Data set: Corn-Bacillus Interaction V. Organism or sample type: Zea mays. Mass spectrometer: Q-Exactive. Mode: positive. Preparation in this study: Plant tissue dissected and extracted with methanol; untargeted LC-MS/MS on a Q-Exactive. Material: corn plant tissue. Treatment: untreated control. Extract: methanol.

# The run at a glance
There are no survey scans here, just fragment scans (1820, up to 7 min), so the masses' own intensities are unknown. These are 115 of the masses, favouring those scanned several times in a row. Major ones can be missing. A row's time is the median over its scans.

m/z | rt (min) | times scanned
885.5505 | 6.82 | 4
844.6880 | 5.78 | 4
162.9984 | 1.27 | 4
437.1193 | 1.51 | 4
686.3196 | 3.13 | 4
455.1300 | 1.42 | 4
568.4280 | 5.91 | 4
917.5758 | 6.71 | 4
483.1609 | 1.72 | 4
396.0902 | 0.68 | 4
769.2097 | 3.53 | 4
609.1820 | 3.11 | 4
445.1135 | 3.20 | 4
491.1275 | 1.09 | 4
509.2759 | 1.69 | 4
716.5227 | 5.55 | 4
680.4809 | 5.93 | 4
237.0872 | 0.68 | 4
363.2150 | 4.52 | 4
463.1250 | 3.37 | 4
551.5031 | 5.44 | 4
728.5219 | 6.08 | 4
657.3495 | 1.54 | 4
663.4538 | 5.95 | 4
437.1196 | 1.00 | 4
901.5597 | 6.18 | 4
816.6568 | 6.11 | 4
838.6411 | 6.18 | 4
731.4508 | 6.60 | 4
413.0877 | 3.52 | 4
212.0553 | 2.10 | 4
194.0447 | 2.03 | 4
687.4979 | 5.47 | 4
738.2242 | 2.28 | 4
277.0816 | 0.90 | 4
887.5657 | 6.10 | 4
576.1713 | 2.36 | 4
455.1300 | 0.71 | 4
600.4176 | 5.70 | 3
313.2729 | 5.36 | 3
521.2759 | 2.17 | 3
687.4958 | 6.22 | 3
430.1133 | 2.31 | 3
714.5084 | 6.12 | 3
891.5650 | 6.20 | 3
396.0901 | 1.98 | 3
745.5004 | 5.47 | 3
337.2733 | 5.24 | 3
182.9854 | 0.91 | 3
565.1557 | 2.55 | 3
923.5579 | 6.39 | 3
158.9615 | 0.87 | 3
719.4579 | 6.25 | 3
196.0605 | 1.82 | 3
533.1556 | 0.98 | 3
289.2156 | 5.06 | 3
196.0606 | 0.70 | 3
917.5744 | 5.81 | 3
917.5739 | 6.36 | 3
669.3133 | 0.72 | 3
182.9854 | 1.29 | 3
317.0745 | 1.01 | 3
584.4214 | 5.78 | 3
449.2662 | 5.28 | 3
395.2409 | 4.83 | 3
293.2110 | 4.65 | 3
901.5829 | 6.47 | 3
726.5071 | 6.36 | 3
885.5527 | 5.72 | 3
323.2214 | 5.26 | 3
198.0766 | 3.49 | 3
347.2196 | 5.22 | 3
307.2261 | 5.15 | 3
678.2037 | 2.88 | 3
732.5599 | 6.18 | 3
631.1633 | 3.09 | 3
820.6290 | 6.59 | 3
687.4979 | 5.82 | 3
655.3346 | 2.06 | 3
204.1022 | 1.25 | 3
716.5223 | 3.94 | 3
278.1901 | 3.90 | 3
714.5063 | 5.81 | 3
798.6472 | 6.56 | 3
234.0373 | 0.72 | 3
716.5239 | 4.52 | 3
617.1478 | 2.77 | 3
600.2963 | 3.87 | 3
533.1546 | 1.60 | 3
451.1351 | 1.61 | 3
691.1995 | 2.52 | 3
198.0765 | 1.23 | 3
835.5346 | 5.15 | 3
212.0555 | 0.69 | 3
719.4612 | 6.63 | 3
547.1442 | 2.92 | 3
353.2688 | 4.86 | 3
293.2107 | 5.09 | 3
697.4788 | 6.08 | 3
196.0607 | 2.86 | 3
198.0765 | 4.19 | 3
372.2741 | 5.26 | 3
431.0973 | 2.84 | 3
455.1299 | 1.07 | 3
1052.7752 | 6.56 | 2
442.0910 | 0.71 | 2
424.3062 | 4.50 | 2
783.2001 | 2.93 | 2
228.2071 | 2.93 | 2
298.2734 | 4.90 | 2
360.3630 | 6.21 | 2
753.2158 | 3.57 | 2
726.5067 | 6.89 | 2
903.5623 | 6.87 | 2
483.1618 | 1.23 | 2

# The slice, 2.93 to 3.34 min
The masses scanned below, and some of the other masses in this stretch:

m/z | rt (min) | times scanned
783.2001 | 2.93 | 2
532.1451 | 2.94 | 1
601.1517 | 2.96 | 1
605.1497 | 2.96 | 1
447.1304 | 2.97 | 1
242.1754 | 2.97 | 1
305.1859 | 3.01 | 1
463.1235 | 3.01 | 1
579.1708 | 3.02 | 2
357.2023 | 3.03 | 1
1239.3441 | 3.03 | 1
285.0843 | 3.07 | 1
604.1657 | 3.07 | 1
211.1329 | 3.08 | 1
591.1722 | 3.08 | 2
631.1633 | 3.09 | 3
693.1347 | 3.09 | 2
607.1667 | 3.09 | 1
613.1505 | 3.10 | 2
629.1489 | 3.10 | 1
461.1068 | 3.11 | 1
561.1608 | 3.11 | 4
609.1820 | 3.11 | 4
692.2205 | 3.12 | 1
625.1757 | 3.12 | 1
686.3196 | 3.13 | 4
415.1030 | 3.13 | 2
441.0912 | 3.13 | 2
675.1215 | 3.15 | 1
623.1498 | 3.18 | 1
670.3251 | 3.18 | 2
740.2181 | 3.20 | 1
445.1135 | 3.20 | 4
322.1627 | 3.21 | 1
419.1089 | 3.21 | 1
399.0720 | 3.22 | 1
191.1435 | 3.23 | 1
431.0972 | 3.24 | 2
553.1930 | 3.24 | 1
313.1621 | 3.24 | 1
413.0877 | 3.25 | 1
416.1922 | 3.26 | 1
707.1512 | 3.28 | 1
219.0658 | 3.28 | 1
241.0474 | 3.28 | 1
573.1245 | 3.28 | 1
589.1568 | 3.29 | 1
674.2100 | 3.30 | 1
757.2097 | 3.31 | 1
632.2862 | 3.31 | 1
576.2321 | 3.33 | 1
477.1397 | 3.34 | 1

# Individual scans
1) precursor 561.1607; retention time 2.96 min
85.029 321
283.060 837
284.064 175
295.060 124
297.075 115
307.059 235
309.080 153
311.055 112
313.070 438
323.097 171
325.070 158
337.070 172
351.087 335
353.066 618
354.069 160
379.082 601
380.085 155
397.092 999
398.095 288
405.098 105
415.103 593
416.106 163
cassiaoccidentalin A, CC1OC(c2c(O)cc3oc(-c4ccc(O)cc4)cc(=O)c3c2O)C(OC2OC(C)C(O)C(O)C2O)C(=O)C1O or a close isomer (C27H28O13, [M+H]+). Likely class: Flavonoids.
Assigned peaks:
85.029 C4H5O2+
283.060 C16H11O5+
295.060 C17H11O5+
297.075 C17H13O5+
307.059 C18H11O5+
311.055 C17H11O6+
313.070 C17H13O6+
323.097 C12H19O10+
325.070 C18H13O6+
337.070 C19H13O6+
351.087 C20H15O6+
353.066 C19H13O7+
379.082 C21H15O7+
397.092 C21H17O8+
415.103 C21H19O9+
Possible structures for C27H28O13 [M+H]+ (probability):
cassiaoccidentalin A, CC1OC(c2c(O)cc3oc(-c4ccc(O)cc4)cc(=O)c3c2O)C(OC2OC(C)C(O)C(O)C2O)C(=O)C1O: 17%
CC1OC(c2c(O)cc(O)c3c(=O)cc(-c4ccc(O)cc4)oc23)C(OC2OC(C)C(O)C(O)C2O)C(=O)C1O: 4%
none of these: 79%

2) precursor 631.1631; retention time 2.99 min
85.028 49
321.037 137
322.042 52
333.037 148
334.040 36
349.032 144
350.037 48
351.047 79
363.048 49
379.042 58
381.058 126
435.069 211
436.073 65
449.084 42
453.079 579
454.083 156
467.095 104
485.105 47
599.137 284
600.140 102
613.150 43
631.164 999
Tentatively COc1cc2oc(-c3ccc(O)c(O)c3)cc(=O)c2c(O)c1C1OC(CO)C(O)C(O)C1OC1OC(C)C(O)C(O)C1O or a related isomer (C28H32O15, [M+Na]+).
Assigned peaks:
85.028 C4H5O2+
321.037 C16H10NaO6+
333.037 C17H10NaO6+
349.032 C17H10NaO7+
351.047 C17H12NaO7+
363.048 C18H12NaO7+
379.042 C18H12NaO8+
381.058 C18H14NaO8+
435.069 C21H16NaO9+
449.084 C22H18NaO9+
453.079 C21H18NaO10+
467.095 C22H20NaO10+
485.105 C22H22NaO11+
599.137 C27H28NaO14+
631.164 precursor

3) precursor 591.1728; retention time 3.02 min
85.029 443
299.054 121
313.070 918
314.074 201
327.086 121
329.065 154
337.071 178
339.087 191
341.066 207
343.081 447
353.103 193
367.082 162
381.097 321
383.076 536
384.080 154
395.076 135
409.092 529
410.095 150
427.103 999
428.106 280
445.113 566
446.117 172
Level 3: related to the [M+H]+ ion of Cassiaoccidentalin A, CC1OC(c2c(O)cc3oc(-c4ccc(O)cc4)cc(=O)c3c2O)C(OC2OC(C)C(O)C(O)C2O)C(=O)C1O, with +CH2O (+30.0106 Da). Formula C28H30O14, [M+H]+. Treat the relationship as a lead only.
Assigned peaks:
85.029 C4H5O2+
299.054 C16H11O6+
313.070 C17H13O6+
327.086 C18H15O6+
329.065 C17H13O7+
337.071 C19H13O6+
339.087 C19H15O6+
341.066 C18H13O7+
343.081 C18H15O7+
353.103 C20H17O6+
367.082 C20H15O7+
381.097 C21H17O7+
383.076 C20H15O8+
409.092 C22H17O8+
427.103 C22H19O9+
445.113 C22H21O10+

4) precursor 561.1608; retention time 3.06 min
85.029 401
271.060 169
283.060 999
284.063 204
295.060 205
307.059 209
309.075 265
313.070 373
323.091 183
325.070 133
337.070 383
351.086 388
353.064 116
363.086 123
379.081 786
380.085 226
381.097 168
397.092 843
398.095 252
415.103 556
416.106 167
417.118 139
cassiaoccidentalin A, CC1OC(c2c(O)cc3oc(-c4ccc(O)cc4)cc(=O)c3c2O)C(OC2OC(C)C(O)C(O)C2O)C(=O)C1O or a close isomer (C27H28O13, [M+H]+). Likely class: Flavonoids.
Assigned peaks:
85.029 C4H5O2+
271.060 C15H11O5+
283.060 C16H11O5+
295.060 C17H11O5+
307.059 C18H11O5+
309.075 C18H13O5+
313.070 C17H13O6+
323.091 C19H15O5+
325.070 C18H13O6+
337.070 C19H13O6+
351.086 C20H15O6+
353.064 C19H13O7+
363.086 C21H15O6+
379.081 C21H15O7+
381.097 C21H17O7+
397.092 C21H17O8+
415.103 C21H19O9+
417.118 C21H21O9+
Possible structures for C27H28O13 [M+H]+ (probability):
cassiaoccidentalin A, CC1OC(c2c(O)cc3oc(-c4ccc(O)cc4)cc(=O)c3c2O)C(OC2OC(C)C(O)C(O)C2O)C(=O)C1O: 17%
CC1OC(c2c(O)cc(O)c3c(=O)cc(-c4ccc(O)cc4)oc23)C(OC2OC(C)C(O)C(O)C2O)C(=O)C1O: 4%
none of these: 79%

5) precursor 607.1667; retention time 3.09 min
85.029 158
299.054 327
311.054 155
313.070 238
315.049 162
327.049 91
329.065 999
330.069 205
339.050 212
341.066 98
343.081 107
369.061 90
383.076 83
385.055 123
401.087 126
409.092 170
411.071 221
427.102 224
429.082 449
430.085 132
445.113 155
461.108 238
Ion C28H31O15+, likely [M+H]+ of C28H30O15; structure open.
Assigned peaks:
85.029 C4H5O2+
299.054 C16H11O6+
311.054 C17H11O6+
313.070 C17H13O6+
315.049 C16H11O7+
327.049 C17H11O7+
329.065 C17H13O7+
339.050 C18H11O7+
341.066 C18H13O7+
343.081 C18H15O7+
369.061 C19H13O8+
383.076 C20H15O8+
385.055 C19H13O9+
401.087 C20H17O9+
409.092 C22H17O8+
411.071 C21H15O9+
427.102 C22H19O9+
429.082 C21H17O10+
445.113 C22H21O10+
461.108 C22H21O11+

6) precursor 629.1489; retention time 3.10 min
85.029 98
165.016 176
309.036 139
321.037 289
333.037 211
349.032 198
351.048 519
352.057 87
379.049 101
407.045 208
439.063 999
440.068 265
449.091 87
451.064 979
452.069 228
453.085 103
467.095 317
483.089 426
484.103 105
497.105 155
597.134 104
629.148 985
Appears at about the same time as scan 5, and the two masses fit one molecule, C28H30O15, as [M+H]+ there and [M+Na]+ here. That would make the ion C28H30NaO15+.
Assigned peaks:
85.029 C4H5O2+
165.016 C6H6NaO4+
309.036 C15H10NaO6+
321.037 C16H10NaO6+
333.037 C17H10NaO6+
349.032 C17H10NaO7+
351.048 C17H12NaO7+
379.049 C11H16NaO13+
407.045 C14H15O14+
439.063 C20H16NaO10+
449.091 C15H22NaO14+
451.064 C21H16NaO10+
453.085 C14H22NaO15+
467.095 C22H20NaO10+
483.089 C22H20NaO11+
497.105 C23H22NaO11+
629.148 precursor

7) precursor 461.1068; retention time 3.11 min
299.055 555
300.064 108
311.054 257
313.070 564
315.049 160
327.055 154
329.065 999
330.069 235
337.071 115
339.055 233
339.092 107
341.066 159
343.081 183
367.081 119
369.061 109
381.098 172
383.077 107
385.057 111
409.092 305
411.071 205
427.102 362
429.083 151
Ion C22H21O11+, likely [M+H]+ of C22H20O11; structure open.
Assigned peaks:
299.055 C16H11O6+
311.054 C17H11O6+
313.070 C17H13O6+
315.049 C16H11O7+
329.065 C17H13O7+
337.071 C19H13O6+
341.066 C18H13O7+
343.081 C18H15O7+
367.081 C20H15O7+
369.061 C19H13O8+
381.098 C21H17O7+
383.077 C20H15O8+
385.057 C19H13O9+
411.071 C21H15O9+
429.083 C21H17O10+

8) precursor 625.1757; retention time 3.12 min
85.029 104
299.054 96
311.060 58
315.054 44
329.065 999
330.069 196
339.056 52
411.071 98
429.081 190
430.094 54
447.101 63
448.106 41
Composition C28H33O16+; not identified further.
Assigned peaks:
85.029 C4H5O2+
299.054 C16H11O6+
329.065 C17H13O7+
339.056 C11H15O12+
429.081 C21H17O10+

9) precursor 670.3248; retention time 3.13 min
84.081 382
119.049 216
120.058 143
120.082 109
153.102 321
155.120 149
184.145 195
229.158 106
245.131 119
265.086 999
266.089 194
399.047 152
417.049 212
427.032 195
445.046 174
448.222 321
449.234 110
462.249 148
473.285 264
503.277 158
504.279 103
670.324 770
Best formula C35H40FN9O4 as [M+H]+; not identified further.
Assigned peaks:
84.081 C5H10N+
119.049 C8H7O+
120.082 C5H11FNO+
184.145 C9H18N3O+
245.131 C14H16FN3+•
265.086 C17H13O3+
462.249 C26H32N5O3+
670.324 precursor

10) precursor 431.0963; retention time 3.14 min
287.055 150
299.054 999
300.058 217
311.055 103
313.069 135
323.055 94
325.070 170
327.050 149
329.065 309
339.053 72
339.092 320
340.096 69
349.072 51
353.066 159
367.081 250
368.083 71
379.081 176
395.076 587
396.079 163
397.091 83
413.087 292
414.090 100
Composition C21H19O10+; not identified further. Likely class: Flavonoids. May be an in-source fragment.
Assigned peaks:
287.055 C15H11O6+
299.054 C16H11O6+
311.055 C17H11O6+
323.055 C18H11O6+
325.070 C18H13O6+
327.050 C17H11O7+
329.065 C17H13O7+
349.072 C20H13O6+
353.066 C19H13O7+
367.081 C20H15O7+
395.076 C21H15O8+
413.087 C21H17O9+

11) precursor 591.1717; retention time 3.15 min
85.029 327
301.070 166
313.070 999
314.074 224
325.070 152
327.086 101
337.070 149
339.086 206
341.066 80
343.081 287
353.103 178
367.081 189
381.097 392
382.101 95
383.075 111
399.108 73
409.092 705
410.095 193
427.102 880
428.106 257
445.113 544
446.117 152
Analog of Cassiaoccidentalin A (CC1OC(c2c(O)cc3oc(-c4ccc(O)cc4)cc(=O)c3c2O)C(OC2OC(C)C(O)C(O)C2O)C(=O)C1O); mass difference +30.0106, +CH2O. Ion C28H31O14+, neutral C28H30O14. Treat the relationship as a lead only.
Assigned peaks:
85.029 C4H5O2+
301.070 C16H13O6+
313.070 C17H13O6+
325.070 C18H13O6+
327.086 C18H15O6+
337.070 C19H13O6+
339.086 C19H15O6+
341.066 C18H13O7+
343.081 C18H15O7+
353.103 C20H17O6+
367.081 C20H15O7+
381.097 C21H17O7+
399.108 C21H19O8+
409.092 C22H17O8+
427.102 C22H19O9+
445.113 C22H21O10+

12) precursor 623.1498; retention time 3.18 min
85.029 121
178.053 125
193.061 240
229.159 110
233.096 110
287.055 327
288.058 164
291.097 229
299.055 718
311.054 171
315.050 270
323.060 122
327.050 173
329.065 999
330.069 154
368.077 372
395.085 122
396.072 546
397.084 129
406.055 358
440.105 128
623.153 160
Formula candidates: C30H27N2O13+ 0.08. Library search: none.

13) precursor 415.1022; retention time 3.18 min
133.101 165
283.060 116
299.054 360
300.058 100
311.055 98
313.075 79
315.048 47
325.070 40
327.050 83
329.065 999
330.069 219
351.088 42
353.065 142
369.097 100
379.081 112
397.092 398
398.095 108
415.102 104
Composition C21H19O9+; not identified further. Likely class: Flavonoids.
Assigned peaks:
133.101 C10H13+
283.060 C16H11O5+
299.054 C16H11O6+
311.055 C17H11O6+
325.070 C18H13O6+
327.050 C17H11O7+
329.065 C17H13O7+
351.088 C20H15O6+
353.065 C19H13O7+
369.097 C20H17O7+
379.081 C21H15O7+
397.092 C21H17O8+
415.102 precursor

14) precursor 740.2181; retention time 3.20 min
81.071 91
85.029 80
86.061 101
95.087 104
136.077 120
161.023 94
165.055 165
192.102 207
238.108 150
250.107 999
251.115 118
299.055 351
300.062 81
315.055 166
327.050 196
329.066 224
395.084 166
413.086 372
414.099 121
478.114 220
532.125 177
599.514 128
Ion C36H38NO16+, likely [M+H]+ of C36H37NO16; structure open.
Assigned peaks:
81.071 C6H9+
85.029 C4H5O2+
86.061 C4H8NO+
161.023 C9H5O3+
165.055 C9H9O3+
192.102 C11H14NO2+
238.108 C12H16NO4+
250.107 C13H16NO4+
251.115 C13H17NO4+•
299.055 C16H11O6+
315.055 C9H15O12+
327.050 C17H11O7+
329.066 C17H13O7+
413.086 C21H17O9+
414.099 C14H22O14+•
478.114 C25H20NO9+
532.125 C28H22NO10+

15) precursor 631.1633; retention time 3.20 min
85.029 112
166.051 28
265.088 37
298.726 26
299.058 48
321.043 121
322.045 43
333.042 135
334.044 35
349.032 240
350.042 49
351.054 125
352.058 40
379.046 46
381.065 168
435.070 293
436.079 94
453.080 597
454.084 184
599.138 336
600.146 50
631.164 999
Ion C28H32NaO15+, likely [M+Na]+ of C28H32O15; structure open.
Assigned peaks:
85.029 C4H5O2+
299.058 C7H16NaO11+
321.043 C9H14NaO11+
333.042 C10H14NaO11+
349.032 C17H10NaO7+
351.054 C10H16NaO12+
435.070 C21H16NaO9+
453.080 C21H18NaO10+
599.138 C27H28NaO14+
631.164 precursor

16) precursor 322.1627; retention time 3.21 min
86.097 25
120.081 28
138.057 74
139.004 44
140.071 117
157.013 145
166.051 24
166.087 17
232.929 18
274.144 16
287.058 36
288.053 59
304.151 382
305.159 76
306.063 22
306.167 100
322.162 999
Composition C15H25NNaO5+; not identified further. Another ion of the same compound would help confirm this.
Assigned peaks:
86.097 C5H12N+
120.081 C8H10N+
140.071 C7H10NO2+
157.013 C6H5O5+
166.087 C9H12NO2+
304.151 C15H23NNaO4+
305.159 C15H24NNaO4+•
322.162 precursor

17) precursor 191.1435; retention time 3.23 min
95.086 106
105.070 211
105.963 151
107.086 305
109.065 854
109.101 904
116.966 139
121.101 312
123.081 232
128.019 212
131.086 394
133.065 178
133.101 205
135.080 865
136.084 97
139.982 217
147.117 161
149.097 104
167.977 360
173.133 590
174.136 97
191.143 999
Composition C13H19O+; not identified further.
Assigned peaks:
95.086 C7H11+
105.070 C8H9+
107.086 C8H11+
109.065 C7H9O+
109.101 C8H13+
121.101 C9H13+
123.081 C8H11O+
131.086 C10H11+
133.065 C9H9O+
133.101 C10H13+
135.080 C9H11O+
147.117 C11H15+
149.097 C10H13O+
173.133 C13H17+
191.143 precursor
Possible structures for C13H18O [M+H]+ (probability):
4-(2,6,6-trimethylcyclohex-2-en-1-ylidene)but-3-en-2-one, CC(=O)C=C=C1C(C)=CCCC1(C)C: 36%
4-[(E)-but-2-enylidene]-3,5,5-trimethylcyclohex-2-en-1-one, CC=CC=C1C(C)=CC(=O)CC1(C)C: 7%
4,8,8a-trimethyl-1,4a,5,6-tetrahydronaphthalen-2-one, CC1=CC(=O)CC2(C)C(C)=CCCC12: 4%
none of these: 53%

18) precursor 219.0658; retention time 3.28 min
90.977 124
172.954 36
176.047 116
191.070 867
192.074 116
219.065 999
Ion C12H11O4+, likely [M+H]+ of C12H10O4; structure open. This scan alone may not settle the call.
Assigned peaks:
176.047 C10H8O3+•
191.070 C11H11O3+
219.065 precursor
Possible structures for C12H10O4 [M+H]+ (probability):
4-hydroxy-7-methoxy-3-methylnaphthalene-1,2-dione, COc1ccc2c(c1)C(=O)C(=O)C(C)=C2O: 7%
5-hydroxy-2-methoxy-7-methylnaphthalene-1,4-dione, COC1=CC(=O)c2c(O)cc(C)cc2C1=O: 4%
8-Hydroxy-2-methoxy-6-methyl-1,4-naphthoquinone, COC1=CC(=O)c2cc(C)cc(O)c2C1=O: 4%
none of these: 85%

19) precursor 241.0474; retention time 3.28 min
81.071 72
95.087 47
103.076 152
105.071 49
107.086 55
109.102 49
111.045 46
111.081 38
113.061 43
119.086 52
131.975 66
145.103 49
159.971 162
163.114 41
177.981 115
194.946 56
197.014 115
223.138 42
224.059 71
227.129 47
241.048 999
Comes out with scan 18, and together they fit one molecule, C12H10O4, as [M+H]+ there and [M+Na]+ here. That would make the ion C12H10NaO4+.

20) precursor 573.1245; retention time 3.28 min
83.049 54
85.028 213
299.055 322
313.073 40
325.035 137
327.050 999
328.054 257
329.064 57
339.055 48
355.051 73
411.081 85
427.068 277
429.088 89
Tentative composition C27H25O14+.
Assigned peaks:
83.049 C5H7O+
85.028 C4H5O2+
299.055 C16H11O6+
325.035 C17H9O7+
327.050 C17H11O7+
339.055 C11H15O12+
355.051 C11H15O13+
427.068 C21H15O10+

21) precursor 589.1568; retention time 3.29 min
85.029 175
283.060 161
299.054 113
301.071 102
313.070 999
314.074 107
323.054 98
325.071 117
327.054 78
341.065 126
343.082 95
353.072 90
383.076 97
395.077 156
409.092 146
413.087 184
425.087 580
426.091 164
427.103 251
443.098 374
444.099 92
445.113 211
Tentative composition C28H29O14+.
Assigned peaks:
85.029 C4H5O2+
283.060 C16H11O5+
299.054 C16H11O6+
301.071 C16H13O6+
313.070 C17H13O6+
323.054 C18H11O6+
325.071 C18H13O6+
341.065 C18H13O7+
343.082 C18H15O7+
353.072 C12H17O12+
383.076 C20H15O8+
395.077 C21H15O8+
409.092 C22H17O8+
413.087 C21H17O9+
425.087 C22H17O9+
427.103 C22H19O9+
443.098 C22H19O10+
445.113 C22H21O10+

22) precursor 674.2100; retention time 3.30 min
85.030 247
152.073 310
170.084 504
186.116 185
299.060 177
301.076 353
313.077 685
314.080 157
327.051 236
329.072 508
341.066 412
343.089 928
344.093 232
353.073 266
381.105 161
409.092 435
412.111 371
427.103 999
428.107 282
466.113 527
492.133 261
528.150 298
Losses from the precursor: C6H10O4 to 528.150. Formula candidates: C36H33N3NaO9+ 0.28. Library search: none.

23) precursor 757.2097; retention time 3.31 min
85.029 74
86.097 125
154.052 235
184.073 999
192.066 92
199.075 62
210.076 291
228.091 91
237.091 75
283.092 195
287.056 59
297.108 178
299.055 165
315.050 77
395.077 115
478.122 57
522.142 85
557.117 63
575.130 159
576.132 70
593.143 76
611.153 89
Fragments with one fitting formula: 86.097 C5H12N+, 85.029 C4H5O2+. No formula scored well. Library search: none.

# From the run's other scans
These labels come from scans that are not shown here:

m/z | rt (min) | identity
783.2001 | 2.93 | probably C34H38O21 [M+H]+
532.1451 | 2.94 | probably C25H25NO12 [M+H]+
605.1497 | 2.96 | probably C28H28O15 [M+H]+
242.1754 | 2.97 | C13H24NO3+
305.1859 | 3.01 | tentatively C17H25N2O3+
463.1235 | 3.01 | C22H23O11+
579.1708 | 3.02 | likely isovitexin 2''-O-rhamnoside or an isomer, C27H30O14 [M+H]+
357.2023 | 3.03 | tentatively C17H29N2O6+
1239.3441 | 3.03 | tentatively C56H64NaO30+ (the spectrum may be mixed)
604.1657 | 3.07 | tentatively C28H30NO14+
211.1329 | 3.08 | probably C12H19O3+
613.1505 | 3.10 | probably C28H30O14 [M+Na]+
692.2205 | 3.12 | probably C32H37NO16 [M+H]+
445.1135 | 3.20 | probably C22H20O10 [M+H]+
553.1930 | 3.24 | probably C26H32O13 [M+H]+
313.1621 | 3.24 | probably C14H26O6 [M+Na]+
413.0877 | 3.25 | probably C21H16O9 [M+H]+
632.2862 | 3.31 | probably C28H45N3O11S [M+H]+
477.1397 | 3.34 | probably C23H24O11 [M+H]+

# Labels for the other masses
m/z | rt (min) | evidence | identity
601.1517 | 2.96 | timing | probably [M+Na]+ of the molecule that gives 579.1708 (likely isovitexin 2''-O-rhamnoside or an isomer)
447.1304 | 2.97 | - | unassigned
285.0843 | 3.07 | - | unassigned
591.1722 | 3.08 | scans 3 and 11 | probably C28H30O14 [M+H]+
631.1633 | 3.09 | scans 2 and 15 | tentatively COc1cc2oc(-c3ccc(O)c(O)c3)cc(=O)c2c(O)c1C1OC(CO)C(O)C(O)C1OC1OC(C)C(O)C(O)C1O or an isomer, C28H32O15 [M+Na]+
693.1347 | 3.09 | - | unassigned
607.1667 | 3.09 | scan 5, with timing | probably [M+H]+ of the molecule that gives 629.1489 (C28H30O15)
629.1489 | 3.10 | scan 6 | probably C28H30O15 [M+Na]+
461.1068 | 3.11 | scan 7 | probably C22H20O11 [M+H]+
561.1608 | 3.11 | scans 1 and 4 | cassiaoccidentalin A or an isomer, C27H28O13 [M+H]+
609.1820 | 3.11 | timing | probably [M+H]+ of the molecule that gives 631.1633 (C28H32O15)
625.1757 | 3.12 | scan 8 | C28H33O16+
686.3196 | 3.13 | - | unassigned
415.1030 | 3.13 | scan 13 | C21H19O9+
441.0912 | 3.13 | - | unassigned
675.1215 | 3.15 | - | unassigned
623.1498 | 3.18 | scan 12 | unassigned
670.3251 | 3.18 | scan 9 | probably C35H40FN9O4 [M+H]+
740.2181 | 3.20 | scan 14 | probably C36H37NO16 [M+H]+
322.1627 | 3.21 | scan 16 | probably C15H25NNaO5+
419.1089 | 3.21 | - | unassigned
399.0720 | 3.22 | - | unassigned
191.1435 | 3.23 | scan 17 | C13H19O+
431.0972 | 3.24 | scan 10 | C21H19O10+
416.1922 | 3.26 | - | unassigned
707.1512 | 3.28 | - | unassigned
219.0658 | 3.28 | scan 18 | probably C12H10O4 [M+H]+
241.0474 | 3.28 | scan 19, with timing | probably [M+Na]+ of the molecule that gives 219.0658 (C12H10O4)
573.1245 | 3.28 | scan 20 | tentatively C27H25O14+
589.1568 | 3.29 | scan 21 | tentatively C28H29O14+
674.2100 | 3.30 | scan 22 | unassigned
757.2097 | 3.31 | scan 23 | unassigned
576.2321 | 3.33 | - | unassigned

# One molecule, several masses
- At 3.02 min, 2 masses probably come from one molecule, likely isovitexin 2''-O-rhamnoside or an isomer (C27H30O14): 579.1708 [M+H]+ and 601.1517 [M+Na]+.
- At 3.09 min, 2 masses probably come from one molecule, tentatively COc1cc2oc(-c3ccc(O)c(O)c3)cc(=O)c2c(O)c1C1OC(CO)C(O)C(O)C1OC1OC(C)C(O)C(O)C1O or an isomer (C28H32O15): 631.1633 [M+Na]+ and 609.1820 [M+H]+.
- At 3.10 min, 2 masses probably come from one molecule, C28H30O15: 629.1489 [M+Na]+ and 607.1667 [M+H]+.
- At 3.28 min, 2 masses probably come from one molecule, C12H10O4: 219.0658 [M+H]+ and 241.0474 [M+Na]+.